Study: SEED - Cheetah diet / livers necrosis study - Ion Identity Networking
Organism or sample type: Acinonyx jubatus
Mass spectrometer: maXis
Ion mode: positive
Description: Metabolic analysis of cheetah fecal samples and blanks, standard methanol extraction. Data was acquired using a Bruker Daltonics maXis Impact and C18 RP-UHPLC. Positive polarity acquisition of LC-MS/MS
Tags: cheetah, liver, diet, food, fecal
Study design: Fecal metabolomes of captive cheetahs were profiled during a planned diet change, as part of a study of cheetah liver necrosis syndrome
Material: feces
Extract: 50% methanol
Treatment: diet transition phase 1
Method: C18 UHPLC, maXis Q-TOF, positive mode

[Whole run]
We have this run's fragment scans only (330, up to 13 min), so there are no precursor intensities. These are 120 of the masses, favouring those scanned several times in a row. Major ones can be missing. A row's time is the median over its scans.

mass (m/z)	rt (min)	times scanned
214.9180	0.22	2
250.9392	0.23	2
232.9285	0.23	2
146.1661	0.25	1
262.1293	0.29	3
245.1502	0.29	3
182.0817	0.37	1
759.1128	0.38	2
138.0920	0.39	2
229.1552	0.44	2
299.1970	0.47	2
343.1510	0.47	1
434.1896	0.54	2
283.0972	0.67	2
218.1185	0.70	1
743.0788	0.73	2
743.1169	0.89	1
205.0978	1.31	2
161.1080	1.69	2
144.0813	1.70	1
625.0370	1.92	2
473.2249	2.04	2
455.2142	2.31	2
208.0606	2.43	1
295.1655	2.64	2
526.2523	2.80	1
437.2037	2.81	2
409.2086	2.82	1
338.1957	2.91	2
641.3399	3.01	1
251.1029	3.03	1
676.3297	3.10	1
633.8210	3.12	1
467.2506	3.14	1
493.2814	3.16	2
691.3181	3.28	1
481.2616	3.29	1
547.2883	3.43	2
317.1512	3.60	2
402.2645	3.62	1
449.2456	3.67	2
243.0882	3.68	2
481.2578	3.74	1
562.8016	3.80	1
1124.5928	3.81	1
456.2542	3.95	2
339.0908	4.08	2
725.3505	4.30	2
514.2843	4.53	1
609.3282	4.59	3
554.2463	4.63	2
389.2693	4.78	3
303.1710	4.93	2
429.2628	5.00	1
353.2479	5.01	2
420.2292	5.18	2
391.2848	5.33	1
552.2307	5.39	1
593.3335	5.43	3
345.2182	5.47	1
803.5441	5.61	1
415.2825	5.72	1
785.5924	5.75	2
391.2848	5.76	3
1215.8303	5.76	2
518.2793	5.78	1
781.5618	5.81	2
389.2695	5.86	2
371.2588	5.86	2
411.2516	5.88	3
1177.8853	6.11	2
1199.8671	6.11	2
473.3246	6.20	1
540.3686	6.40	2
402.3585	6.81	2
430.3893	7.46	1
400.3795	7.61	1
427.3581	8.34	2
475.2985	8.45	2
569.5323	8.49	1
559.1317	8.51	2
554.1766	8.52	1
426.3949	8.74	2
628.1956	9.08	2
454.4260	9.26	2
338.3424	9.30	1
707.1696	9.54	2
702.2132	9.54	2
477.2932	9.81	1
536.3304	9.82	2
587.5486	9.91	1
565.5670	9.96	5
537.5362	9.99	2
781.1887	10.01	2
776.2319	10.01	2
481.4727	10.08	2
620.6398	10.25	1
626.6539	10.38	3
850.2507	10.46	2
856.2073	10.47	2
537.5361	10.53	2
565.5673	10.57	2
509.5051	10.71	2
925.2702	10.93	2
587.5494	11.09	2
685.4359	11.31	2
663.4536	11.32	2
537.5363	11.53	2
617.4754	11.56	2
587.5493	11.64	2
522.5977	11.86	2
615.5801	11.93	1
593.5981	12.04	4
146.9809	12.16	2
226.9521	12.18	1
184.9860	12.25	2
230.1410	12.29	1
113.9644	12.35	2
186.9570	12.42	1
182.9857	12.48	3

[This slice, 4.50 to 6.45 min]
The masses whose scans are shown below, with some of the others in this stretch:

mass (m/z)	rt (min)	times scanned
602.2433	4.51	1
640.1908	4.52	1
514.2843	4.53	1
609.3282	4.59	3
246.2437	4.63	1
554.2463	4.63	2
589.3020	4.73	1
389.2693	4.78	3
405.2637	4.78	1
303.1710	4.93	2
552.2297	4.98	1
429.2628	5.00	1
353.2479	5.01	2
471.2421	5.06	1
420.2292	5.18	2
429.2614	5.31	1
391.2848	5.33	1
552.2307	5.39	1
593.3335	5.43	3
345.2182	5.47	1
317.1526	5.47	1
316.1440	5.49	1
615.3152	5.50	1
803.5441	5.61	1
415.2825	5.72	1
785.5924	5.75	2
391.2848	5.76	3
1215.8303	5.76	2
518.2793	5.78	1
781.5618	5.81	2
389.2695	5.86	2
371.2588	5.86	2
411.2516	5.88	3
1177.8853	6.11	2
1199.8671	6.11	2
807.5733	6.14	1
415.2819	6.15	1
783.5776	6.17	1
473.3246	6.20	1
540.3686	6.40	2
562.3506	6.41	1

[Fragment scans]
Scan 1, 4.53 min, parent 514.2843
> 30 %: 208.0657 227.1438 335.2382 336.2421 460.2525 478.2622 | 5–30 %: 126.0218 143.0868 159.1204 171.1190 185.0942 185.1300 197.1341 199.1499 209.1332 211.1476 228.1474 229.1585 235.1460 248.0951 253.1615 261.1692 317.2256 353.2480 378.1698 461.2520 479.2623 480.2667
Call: Tentatively 7-oxo-taurodeoxycholate, CC(CCC(=O)NCCS(=O)(=O)O)C1CCC2C3C(=O)CC4CC(O)CCC4(C)C3CC(O)C12C (C26H43NO7S, [M+H]+). Class: Steroids and steroid derivatives.
Annotated peaks: 478.2622: C26H40NO5S+ (loss of 2 H2O) | 460.2525: C26H38NO4S+ (loss of 3 H2O) | 353.2480: C24H33O2+ | 335.2382: C24H31O+ | 248.0951: C10H18NO4S+ | 229.1585: C16H21O+ | 227.1438: C16H19O+ | 209.1332: C16H17+ | 208.0657: C7H14NO4S+ | 199.1499: C15H19+ | 197.1341: C15H17+ | 159.1204: C9H19S+ | 143.0868: C11H11+ | 126.0218: C2H8NO3S+
Structure candidates for C26H43NO7S [M+H]+, most likely first: 7-oxo-taurodeoxycholate, CC(CCC(=O)NCCS(=O)(=O)O)C1CCC2C3C(=O)CC4CC(O)CCC4(C)C3CC(O)C12C, p=0.52 | not listed, p=0.48

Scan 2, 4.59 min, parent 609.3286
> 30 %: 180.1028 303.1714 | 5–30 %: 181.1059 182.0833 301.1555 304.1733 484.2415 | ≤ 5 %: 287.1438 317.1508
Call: Ion C33H45N4O7+, likely [M+H]+ of C33H44N4O7; structure open. Class: Tetrapyrroles and derivatives.
Annotated peaks: 317.1508: C17H21N2O4+ | 303.1714: C17H23N2O3+ | 301.1555: C17H21N2O3+ | 180.1028: C10H14NO2+

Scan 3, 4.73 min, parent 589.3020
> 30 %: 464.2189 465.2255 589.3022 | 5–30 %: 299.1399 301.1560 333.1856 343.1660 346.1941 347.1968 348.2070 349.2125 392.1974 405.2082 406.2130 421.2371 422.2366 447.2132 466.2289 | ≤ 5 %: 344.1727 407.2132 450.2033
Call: Ion C33H41N4O6+, likely [M+H]+ of C33H40N4O6; structure open. Class: Tetrapyrroles and derivatives.
Annotated peaks: 589.3022: precursor | 465.2255: C26H31N3O5+• | 464.2189: C26H30N3O5+ | 407.2132: C28H27N2O+ | 406.2130: C24H28N3O3+ | 405.2082: C26H29O4+ | 392.1974: C23H26N3O3+ | 348.2070: C22H26N3O+ | 347.1968: C19H27N2O4+ | 346.1941: C22H24N3O+ | 343.1660: C19H23N2O4+ | 333.1856: C23H25O2+ | 301.1560: C17H21N2O3+ | 299.1399: C17H19N2O3+
Structure candidates for C33H40N4O6 [M+H]+, most likely first: CC=C1C(=CC2=NC(=Cc3[nH]c(CC4NC(=O)C(CC)=C4C)c(C)c3CCC(=O)O)C(CCC(=O)O)=C2C)NC(=O)C1C (in silico), p=0.13 | not listed, p=0.87

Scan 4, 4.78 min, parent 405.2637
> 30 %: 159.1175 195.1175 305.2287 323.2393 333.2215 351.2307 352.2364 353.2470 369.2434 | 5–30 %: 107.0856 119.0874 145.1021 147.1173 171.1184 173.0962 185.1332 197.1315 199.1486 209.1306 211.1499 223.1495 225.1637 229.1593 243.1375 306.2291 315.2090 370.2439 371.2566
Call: The ion is C24H37O5+. Class: Steroids and steroid derivatives.
Annotated peaks: 369.2434: C24H33O3+ (loss of 2 H2O) | 333.2215: C24H29O+ | 323.2393: C23H31O+ | 305.2287: C23H29+ | 243.1375: C16H19O2+ | 229.1593: C16H21O+ | 225.1637: C17H21+ | 211.1499: C16H19+ | 199.1486: C15H19+ | 195.1175: C15H15+ | 185.1332: C14H17+ | 173.0962: C12H13O+ | 171.1184: C13H15+ | 159.1175: C12H15+ | 147.1173: C11H15+ | 145.1021: C11H13+ | 107.0856: C8H11+

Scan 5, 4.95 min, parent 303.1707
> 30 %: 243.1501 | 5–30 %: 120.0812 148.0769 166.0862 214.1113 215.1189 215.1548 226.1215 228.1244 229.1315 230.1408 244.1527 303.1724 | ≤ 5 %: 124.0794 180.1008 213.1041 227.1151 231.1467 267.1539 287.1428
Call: [M+H]+ of C17H22N2O3; a weak lead is CCC1=C(C)C(=O)NC1=Cc1[nH]c(C)c(CCC(=O)O)c1C or something close to it. Class: Tetrapyrroles and derivatives.
Annotated peaks: 303.1724: precursor | 243.1501: C15H19N2O+ (loss of C2H4O2) | 215.1548: C14H19N2+ (loss of C3H4O3) | 215.1189: C13H15N2O+ (loss of C4H8O2) | 166.0862: C9H12NO2+ | 148.0769: C9H10NO+ | 120.0812: C8H10N+
Structure candidates for C17H22N2O3 [M+H]+, most likely first: CCC1=C(C)C(=O)NC1=Cc1[nH]c(C)c(CCC(=O)O)c1C, p=0.20 | CCC1=C(CC)C(=Cc2[nH]cc(CCC(=O)O)c2C)NC1=O, p=0.04 | CCC1=C(C)C(=O)NC1=Cc1cc(C)c(CCCC(=O)O)[nH]1, p=0.03 | not listed, p=0.73

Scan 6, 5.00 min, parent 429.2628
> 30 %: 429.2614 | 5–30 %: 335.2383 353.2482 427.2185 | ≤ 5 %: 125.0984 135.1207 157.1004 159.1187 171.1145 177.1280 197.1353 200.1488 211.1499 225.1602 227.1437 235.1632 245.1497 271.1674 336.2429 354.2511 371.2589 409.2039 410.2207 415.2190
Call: The ion is C24H38NaO5+. A better scan would help confirm this.

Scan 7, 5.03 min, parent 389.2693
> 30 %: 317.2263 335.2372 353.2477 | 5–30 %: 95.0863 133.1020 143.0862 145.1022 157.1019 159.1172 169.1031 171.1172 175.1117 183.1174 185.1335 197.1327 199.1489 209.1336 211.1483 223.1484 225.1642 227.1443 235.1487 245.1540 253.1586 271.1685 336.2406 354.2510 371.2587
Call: Likely 7-Ketodeoxycholic acid, CC(CCC(=O)O)C1CCC2C3C(=O)CC4CC(O)CCC4(C)C3CC(O)C12C (C24H38O5, [M+H-H2O]+). Class: Steroids and steroid derivatives.
Annotated peaks: 371.2587: C24H35O3+ (loss of H2O) | 353.2477: C24H33O2+ (loss of 2 H2O) | 335.2372: C24H31O+ (loss of 3 H2O) | 317.2263: C24H29+ | 245.1540: C16H21O2+ | 227.1443: C16H19O+ | 225.1642: C17H21+ | 211.1483: C16H19+ | 209.1336: C16H17+ | 199.1489: C15H19+ | 197.1327: C15H17+ | 185.1335: C14H17+ | 183.1174: C14H15+ | 175.1117: C12H15O+ | 171.1172: C13H15+ | 159.1172: C12H15+ | 157.1019: C12H13+ | 145.1022: C11H13+ | 143.0862: C11H11+ | 133.1020: C10H13+ | 95.0863: C7H11+
Structure candidates, most likely first: 7-Ketodeoxycholic acid, CC(CCC(=O)O)C1CCC2C3C(=O)CC4CC(O)CCC4(C)C3CC(O)C12C as [M+H-H2O]+, p=0.74 | 9(11),(5beta)-Cholenic acid-3alpha-ol-12-one, CC(CCC(=O)O)C1CCC2C3CCC4CC(O)CCC4(C)C3=CC(=O)C12C as [M+H]+, p=0.04 | not listed, p=0.22

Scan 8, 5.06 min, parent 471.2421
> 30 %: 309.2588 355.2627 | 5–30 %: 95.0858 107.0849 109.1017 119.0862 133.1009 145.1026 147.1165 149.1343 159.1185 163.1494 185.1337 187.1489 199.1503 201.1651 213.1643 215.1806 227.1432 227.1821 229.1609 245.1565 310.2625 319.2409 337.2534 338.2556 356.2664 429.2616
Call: Ion C24H39O7S+, likely [M+H]+ of C24H38O7S; structure open. Class: Steroids and steroid derivatives.
Annotated peaks: 309.2588: C23H33+ | 245.1565: C13H25O2S+ | 229.1609: C16H21O+ | 227.1432: C16H19O+ | 215.1806: C16H23+ | 213.1643: C16H21+ | 201.1651: C15H21+ | 199.1503: C15H19+ | 187.1489: C14H19+ | 185.1337: C14H17+ | 163.1494: C12H19+ | 159.1185: C12H15+ | 147.1165: C11H15+ | 145.1026: C11H13+ | 133.1009: C10H13+ | 119.0862: C9H11+ | 109.1017: C8H13+ | 107.0849: C8H11+ | 95.0858: C7H11+
Structure candidates for C24H38O7S [M+H]+, most likely first: CC(CCC(=O)O)C1CCC2C3CCC4CC(OS(=O)(=O)O)CCC4(C)C3CC(=O)C12C (in silico), p=0.13 | not listed, p=0.87

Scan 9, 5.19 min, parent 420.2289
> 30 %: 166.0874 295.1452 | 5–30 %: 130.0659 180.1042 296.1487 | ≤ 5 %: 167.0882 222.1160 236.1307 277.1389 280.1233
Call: Ion formula probably C25H30N3O3+.
Annotated peaks: 295.1452: C18H19N2O2+ | 166.0874: C9H12NO2+ | 130.0659: C9H8N+

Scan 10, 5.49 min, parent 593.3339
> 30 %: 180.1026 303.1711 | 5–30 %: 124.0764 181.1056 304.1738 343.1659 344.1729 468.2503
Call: Tentatively Urobilinogen, CCC1=C(C)C(Cc2[nH]c(Cc3[nH]c(CC4NC(=O)C(C)=C4CC)c(C)c3CCC(=O)O)c(CCC(=O)O)c2C)NC1=O (C33H44N4O6, [M+H]+). Class: Tetrapyrroles and derivatives.
Annotated peaks: 468.2503: C26H34N3O5+ | 343.1659: C19H23N2O4+ | 303.1711: C17H23N2O3+ | 180.1026: C10H14NO2+ | 124.0764: C7H10NO+
Structure candidates for C33H44N4O6 [M+H]+, most likely first: Urobilinogen, CCC1=C(C)C(Cc2[nH]c(Cc3[nH]c(CC4NC(=O)C(C)=C4CC)c(C)c3CCC(=O)O)c(CCC(=O)O)c2C)NC1=O, p=0.69 | CCC1=C(C)C(Cc2[nH]c(Cc3[nH]c(CC4NC(=O)C(CC)=C4C)c(C)c3CCC(=O)O)c(CCC(=O)O)c2C)NC1=O, p=0.06 | not listed, p=0.25

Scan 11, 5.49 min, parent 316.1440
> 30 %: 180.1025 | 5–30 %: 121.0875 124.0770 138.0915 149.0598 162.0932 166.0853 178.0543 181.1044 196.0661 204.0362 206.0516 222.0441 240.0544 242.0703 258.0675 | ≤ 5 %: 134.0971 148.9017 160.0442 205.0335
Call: Likely calcium adduct ion: CaC13H26NO5+.

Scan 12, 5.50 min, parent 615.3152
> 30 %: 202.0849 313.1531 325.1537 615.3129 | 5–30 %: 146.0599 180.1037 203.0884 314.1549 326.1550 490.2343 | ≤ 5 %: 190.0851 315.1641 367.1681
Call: Appears at about the same time as scan 10, and the two masses fit one molecule, C33H44N4O6, as [M+H]+ there and [M+Na]+ here. Likely Urobilinogen, CCC1=C(C)C(Cc2[nH]c(Cc3[nH]c(CC4NC(=O)C(C)=C4CC)c(C)c3CCC(=O)O)c(CCC(=O)O)c2C)NC1=O (C33H44N4O6, [M+Na]+). Class: Tetrapyrroles and derivatives.
Annotated peaks: 615.3129: precursor | 202.0849: C10H13NNaO2+ | 180.1037: C10H14NO2+ | 146.0599: C9H8NO+
Structure candidates for C33H44N4O6 [M+Na]+, most likely first: Urobilinogen, CCC1=C(C)C(Cc2[nH]c(Cc3[nH]c(CC4NC(=O)C(C)=C4CC)c(C)c3CCC(=O)O)c(CCC(=O)O)c2C)NC1=O, p=0.72 | CCC1=C(C)C(Cc2[nH]c(Cc3[nH]c(CC4NC(=O)C(CC)=C4C)c(C)c3CCC(=O)O)c(CCC(=O)O)c2C)NC1=O, p=0.08 | not listed, p=0.20

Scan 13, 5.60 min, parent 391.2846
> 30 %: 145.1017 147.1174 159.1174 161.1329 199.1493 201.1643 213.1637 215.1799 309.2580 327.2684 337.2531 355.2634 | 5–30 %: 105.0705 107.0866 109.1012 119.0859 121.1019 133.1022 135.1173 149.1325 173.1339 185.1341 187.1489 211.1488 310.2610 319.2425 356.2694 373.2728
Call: Putatively 12-Ketolithocholic acid (C24H38O4, [M+H]+): CC(CCC(=O)O)C1CCC2C3CCC4CC(O)CCC4(C)C3CC(=O)C12C. Compound class: Lipids and lipid-like molecules / Steroids and steroid derivatives.
Annotated peaks: 373.2728: C24H37O3+ (loss of H2O) | 355.2634: C24H35O2+ (loss of 2 H2O) | 337.2531: C24H33O+ (loss of 3 H2O) | 327.2684: C23H35O+ (loss of CH2O2 + H2O) | 319.2425: C24H31+ | 309.2580: C23H33+ | 215.1799: C16H23+ | 213.1637: C16H21+ | 211.1488: C16H19+ | 201.1643: C15H21+ | 199.1493: C15H19+ | 187.1489: C14H19+ | 185.1341: C14H17+ | 173.1339: C13H17+ | 161.1329: C12H17+ | 159.1174: C12H15+ | 149.1325: C11H17+ | 147.1174: C11H15+ | 145.1017: C11H13+ | 135.1173: C10H15+ | 133.1022: C10H13+ | 121.1019: C9H13+ | 119.0859: C9H11+ | 109.1012: C8H13+ | 107.0866: C8H11+ | 105.0705: C8H9+

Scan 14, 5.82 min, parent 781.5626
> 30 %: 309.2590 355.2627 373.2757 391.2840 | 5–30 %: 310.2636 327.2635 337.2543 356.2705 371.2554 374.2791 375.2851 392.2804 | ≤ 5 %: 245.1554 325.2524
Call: This mass peaks at the same time as that of scan 13, and the two masses fit one molecule, C24H38O4, as [M+H]+ there and [2M+H]+ here. The ion is then C48H77O8+.
Annotated peaks: 391.2840: C24H39O4+ | 373.2757: C24H37O3+ | 356.2705: C24H36O2+• | 355.2627: C24H35O2+ | 337.2543: C24H33O+ | 325.2524: C23H33O+ | 309.2590: C23H33+ | 245.1554: C16H21O2+

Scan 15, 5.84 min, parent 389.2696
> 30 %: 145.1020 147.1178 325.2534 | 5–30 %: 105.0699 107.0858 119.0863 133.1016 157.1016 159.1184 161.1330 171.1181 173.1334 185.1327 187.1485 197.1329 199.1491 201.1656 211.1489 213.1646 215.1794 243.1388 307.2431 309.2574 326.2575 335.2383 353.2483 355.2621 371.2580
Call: The ion is C24H37O4+. Class: Steroids and steroid derivatives.
Annotated peaks: 371.2580: C24H35O3+ (loss of H2O) | 353.2483: C24H33O2+ (loss of 2 H2O) | 335.2383: C24H31O+ (loss of 3 H2O) | 325.2534: C23H33O+ (loss of CH2O2 + H2O) | 309.2574: C23H33+ (loss of CH4O4) | 307.2431: C23H31+ | 243.1388: C16H19O2+ | 215.1794: C16H23+ | 213.1646: C16H21+ | 211.1489: C16H19+ | 201.1656: C15H21+ | 199.1491: C15H19+ | 197.1329: C15H17+ | 187.1485: C14H19+ | 185.1327: C14H17+ | 173.1334: C13H17+ | 171.1181: C13H15+ | 161.1330: C12H17+ | 159.1184: C12H15+ | 157.1016: C12H13+ | 147.1178: C11H15+ | 145.1020: C11H13+ | 133.1016: C10H13+ | 119.0863: C9H11+ | 107.0858: C8H11+ | 105.0699: C8H9+

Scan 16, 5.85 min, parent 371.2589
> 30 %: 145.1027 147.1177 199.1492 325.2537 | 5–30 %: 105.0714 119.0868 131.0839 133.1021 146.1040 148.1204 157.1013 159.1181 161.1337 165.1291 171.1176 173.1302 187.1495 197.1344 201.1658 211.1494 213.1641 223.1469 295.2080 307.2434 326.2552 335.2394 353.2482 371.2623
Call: The ion is C24H35O3+. Class: Steroids and steroid derivatives.
Annotated peaks: 371.2623: precursor | 353.2482: C24H33O2+ (loss of H2O) | 335.2394: C24H31O+ (loss of 2 H2O) | 325.2537: C23H33O+ (loss of CH2O2) | 307.2434: C23H31+ (loss of CH2O2 + H2O) | 295.2080: C21H27O+ (loss of C3H8O2) | 213.1641: C16H21+ | 211.1494: C16H19+ | 201.1658: C15H21+ | 199.1492: C15H19+ | 197.1344: C15H17+ | 187.1495: C14H19+ | 171.1176: C13H15+ | 165.1291: C11H17O+ | 161.1337: C12H17+ | 159.1181: C12H15+ | 157.1013: C12H13+ | 147.1177: C11H15+ | 145.1027: C11H13+ | 133.1021: C10H13+ | 119.0868: C9H11+ | 105.0714: C8H9+

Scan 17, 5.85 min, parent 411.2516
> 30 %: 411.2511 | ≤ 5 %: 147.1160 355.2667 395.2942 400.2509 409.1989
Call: The ion is C24H36NaO4+. A better scan would help confirm this.

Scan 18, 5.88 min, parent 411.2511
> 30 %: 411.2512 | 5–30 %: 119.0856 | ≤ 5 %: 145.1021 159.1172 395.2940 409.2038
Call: Ion C24H36NaO4+, likely [M+Na]+ of C24H36O4; structure open. Class: Steroids and steroid derivatives.
Annotated peaks: 411.2512: precursor | 159.1172: C12H15+ | 145.1021: C11H13+ | 119.0856: C9H11+
Structure candidates for C24H36O4 [M+Na]+, most likely first: 3,12-Diketocholanic acid, CC(CCC(=O)O)C1CCC2C3CCC4CC(=O)CCC4(C)C3CC(=O)C12C, p=0.36 | 7alpha-hydroxy-3-oxochol-4-en-24-oate, CC(CCC(=O)O)C1CCC2C3C(O)CC4=CC(=O)CCC4(C)C3CCC12C, p=0.29 | 3,6-Diketocholanic acid, CC(CCC(=O)O)C1CCC2C3CC(=O)C4CC(=O)CCC4(C)C3CCC12C, p=0.13 | CC(=O)CCC(=O)C1(O)CCC2C3CCC4CC(=O)CCC4(C)C3CCC21C, p=0.03 | not listed, p=0.19

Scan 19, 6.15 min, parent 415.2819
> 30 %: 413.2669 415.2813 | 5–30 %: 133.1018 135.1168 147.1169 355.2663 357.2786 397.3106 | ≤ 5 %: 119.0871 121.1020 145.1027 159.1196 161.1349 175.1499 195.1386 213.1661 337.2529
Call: The ion is C24H40NaO4+.

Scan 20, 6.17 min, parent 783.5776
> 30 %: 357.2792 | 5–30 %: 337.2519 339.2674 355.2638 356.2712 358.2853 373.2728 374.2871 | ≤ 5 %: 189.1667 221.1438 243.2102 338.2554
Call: [M+H]+ of C48H78O8; a weak lead is CC(CCC(=O)O)C1CCC2C3C(O)CC4CC(OC(=O)CCC(C)C5CCC6C7C(O)CC8CC(O)CCC8(C)C7CC(O)C56C)CCC4(C)C3CCC12C or something close to it.
Annotated peaks: 373.2728: C24H37O3+ | 357.2792: C24H37O2+ | 355.2638: C24H35O2+ | 339.2674: C24H35O+ | 337.2519: C24H33O+ | 243.2102: C18H27+
Structure candidates for C48H78O8 [M+H]+, most likely first: CC(CCC(=O)O)C1CCC2C3C(O)CC4CC(OC(=O)CCC(C)C5CCC6C7C(O)CC8CC(O)CCC8(C)C7CC(O)C56C)CCC4(C)C3CCC12C, p=0.38 | CC(CCC(=O)OC1CCC2(C)C(C1)CC(O)C1C2CC(O)C2(C)C(C(C)CCC(=O)O)CCC12)C1CCC2C3CCC4CC(O)CCC4(C)C3CC(O)C12C, p=0.10 | CC(CCC(=O)OC1CCC2(C)C(C1)CC(O)C1C2CC(O)C2(C)C(C(C)CCC(=O)O)CCC12)C1CCC2C3C(O)CC4CC(O)CCC4(C)C3CCC12C, p=0.07 | not listed, p=0.45

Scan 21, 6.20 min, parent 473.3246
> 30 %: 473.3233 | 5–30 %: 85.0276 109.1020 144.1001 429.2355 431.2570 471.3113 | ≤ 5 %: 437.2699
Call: The ion is C27H46NaO5+. A better scan would help confirm this.

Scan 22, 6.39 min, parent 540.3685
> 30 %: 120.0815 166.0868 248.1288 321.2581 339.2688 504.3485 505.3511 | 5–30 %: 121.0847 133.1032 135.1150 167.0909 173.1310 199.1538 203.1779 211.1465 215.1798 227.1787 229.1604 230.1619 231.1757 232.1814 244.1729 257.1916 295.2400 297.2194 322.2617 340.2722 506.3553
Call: [M+H]+ of C33H49NO5. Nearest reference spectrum Phe-DCA, CC(CCC(=O)NC(Cc1ccccc1)C(=O)O)C1CCC2C3CCC4CC(O)CCC4(C)C3CC(O)C12C; the fit is partial, so an isomer is as likely. Could also be Phenylalanine conjugated chenodeoxycholic acid (CC(CCC(=O)NC(Cc1ccccc1)C(=O)O)C1CCC2C3C(O)CC4CC(O)CCC4(C)C3CCC12C).
Annotated peaks: 504.3485: C33H46NO3+ (loss of 2 H2O) | 339.2688: C24H35O+ | 321.2581: C24H33+ | 257.1916: C18H25O+ | 248.1288: C14H18NO3+ | 231.1757: C16H23O+ | 229.1604: C16H21O+ | 215.1798: C16H23+ | 166.0868: C9H12NO2+ | 120.0815: C8H10N+

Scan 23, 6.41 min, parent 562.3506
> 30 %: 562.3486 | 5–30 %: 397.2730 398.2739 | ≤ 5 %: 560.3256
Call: Comes out with scan 22, and the two masses fit one molecule, C33H49NO5, as [M+H]+ there and [M+Na]+ here. From this scan alone: Likely Phenylalanine conjugated chenodeoxycholic acid, CC(CCC(=O)NC(Cc1ccccc1)C(=O)O)C1CCC2C3C(O)CC4CC(O)CCC4(C)C3CCC12C or a close isomer (C33H49NO5, [M+Na]+).
Structure candidates for C33H49NO5 [M+Na]+, most likely first: Phenylalanine conjugated chenodeoxycholic acid, CC(CCC(=O)NC(Cc1ccccc1)C(=O)O)C1CCC2C3C(O)CC4CC(O)CCC4(C)C3CCC12C, p=0.13 | Phe-DCA, CC(CCC(=O)NC(Cc1ccccc1)C(=O)O)C1CCC2C3CCC4CC(O)CCC4(C)C3CC(O)C12C, p=0.12 | CC(CCC(=O)NC(Cc1ccccc1)C(=O)O)C1CCC2C3C(O)CC4CCCCC4(C)C3CC(O)C12C (in silico), p=0.04 | not listed, p=0.71

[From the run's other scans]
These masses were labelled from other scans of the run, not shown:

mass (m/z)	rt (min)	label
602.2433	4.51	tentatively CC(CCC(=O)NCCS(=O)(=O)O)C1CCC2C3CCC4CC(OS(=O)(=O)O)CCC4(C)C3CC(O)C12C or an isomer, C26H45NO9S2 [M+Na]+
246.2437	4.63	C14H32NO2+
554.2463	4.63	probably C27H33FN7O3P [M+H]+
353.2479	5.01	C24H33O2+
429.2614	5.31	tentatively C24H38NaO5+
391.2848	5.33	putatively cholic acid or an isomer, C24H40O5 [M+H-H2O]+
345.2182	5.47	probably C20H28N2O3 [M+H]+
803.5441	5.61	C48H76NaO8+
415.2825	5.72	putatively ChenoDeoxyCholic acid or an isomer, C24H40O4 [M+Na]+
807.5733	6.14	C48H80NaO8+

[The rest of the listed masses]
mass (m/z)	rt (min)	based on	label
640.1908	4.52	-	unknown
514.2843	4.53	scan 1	tentatively 7-oxo-taurodeoxycholate, C26H43NO7S [M+H]+
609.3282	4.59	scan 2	probably C33H44N4O7 [M+H]+
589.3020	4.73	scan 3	probably C33H40N4O6 [M+H]+
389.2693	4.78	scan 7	likely 7-Ketodeoxycholic acid, C24H38O5 [M+H-H2O]+
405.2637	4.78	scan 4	C24H37O5+
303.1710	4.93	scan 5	tentatively CCC1=C(C)C(=O)NC1=Cc1[nH]c(C)c(CCC(=O)O)c1C or an isomer, C17H22N2O3 [M+H]+
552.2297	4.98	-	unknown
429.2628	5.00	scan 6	probably C24H38NaO5+
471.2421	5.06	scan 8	probably C24H38O7S [M+H]+
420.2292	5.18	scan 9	tentatively C25H30N3O3+
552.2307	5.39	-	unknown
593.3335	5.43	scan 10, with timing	probably [M+H]+ of the molecule that gives 615.3152 (likely Urobilinogen)
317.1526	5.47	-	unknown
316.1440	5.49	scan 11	probably a calcium adduct ion
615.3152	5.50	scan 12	likely Urobilinogen, C33H44N4O6 [M+Na]+
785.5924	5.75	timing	probably [2M+H]+ of the molecule that gives 415.2825 (putatively ChenoDeoxyCholic acid or an isomer)
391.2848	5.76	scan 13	putatively 12-Ketolithocholic acid, C24H38O4 [M+H]+
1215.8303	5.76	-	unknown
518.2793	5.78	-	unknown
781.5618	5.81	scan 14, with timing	probably [2M+H]+ of the molecule that gives 391.2848 (putatively 12-Ketolithocholic acid)
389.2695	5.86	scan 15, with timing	probably [M+H]+ of the molecule that gives 411.2516 (C24H36O4)
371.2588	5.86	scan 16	C24H35O3+
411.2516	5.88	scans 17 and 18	probably C24H36O4 [M+Na]+
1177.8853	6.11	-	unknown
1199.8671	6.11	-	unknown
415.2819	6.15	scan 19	probably C24H40NaO4+
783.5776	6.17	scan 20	tentatively CC(CCC(=O)O)C1CCC2C3C(O)CC4CC(OC(=O)CCC(C)C5CCC6C7C(O)CC8CC(O)CCC8(C)C7CC(O)C56C)CCC4(C)C3CCC12C or an isomer, C48H78O8 [M+H]+
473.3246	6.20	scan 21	probably C27H46NaO5+
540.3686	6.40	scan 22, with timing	tentatively Phe-DCA or an isomer, C33H49NO5 [M+H]+, though it may just be [M+H]+ of the molecule that gives 562.3506 (C33H49NO5)
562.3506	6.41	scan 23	likely Phenylalanine conjugated chenodeoxycholic acid or an isomer, C33H49NO5 [M+Na]+

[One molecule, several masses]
- At 5.50 min, 2 masses probably come from one molecule, likely Urobilinogen (C33H44N4O6): 615.3152 [M+Na]+ and 593.3335 [M+H]+.
- At 5.72 min, 2 masses probably come from one molecule, putatively ChenoDeoxyCholic acid or an isomer (C24H40O4): 415.2825 [M+Na]+ and 785.5924 [2M+H]+.
- At 5.76 min, 2 masses probably come from one molecule, putatively 12-Ketolithocholic acid (C24H38O4): 391.2848 [M+H]+ and 781.5618 [2M+H]+.
- At 5.88 min, 2 masses probably come from one molecule, C24H36O4: 411.2516 [M+Na]+ and 389.2695 [M+H]+.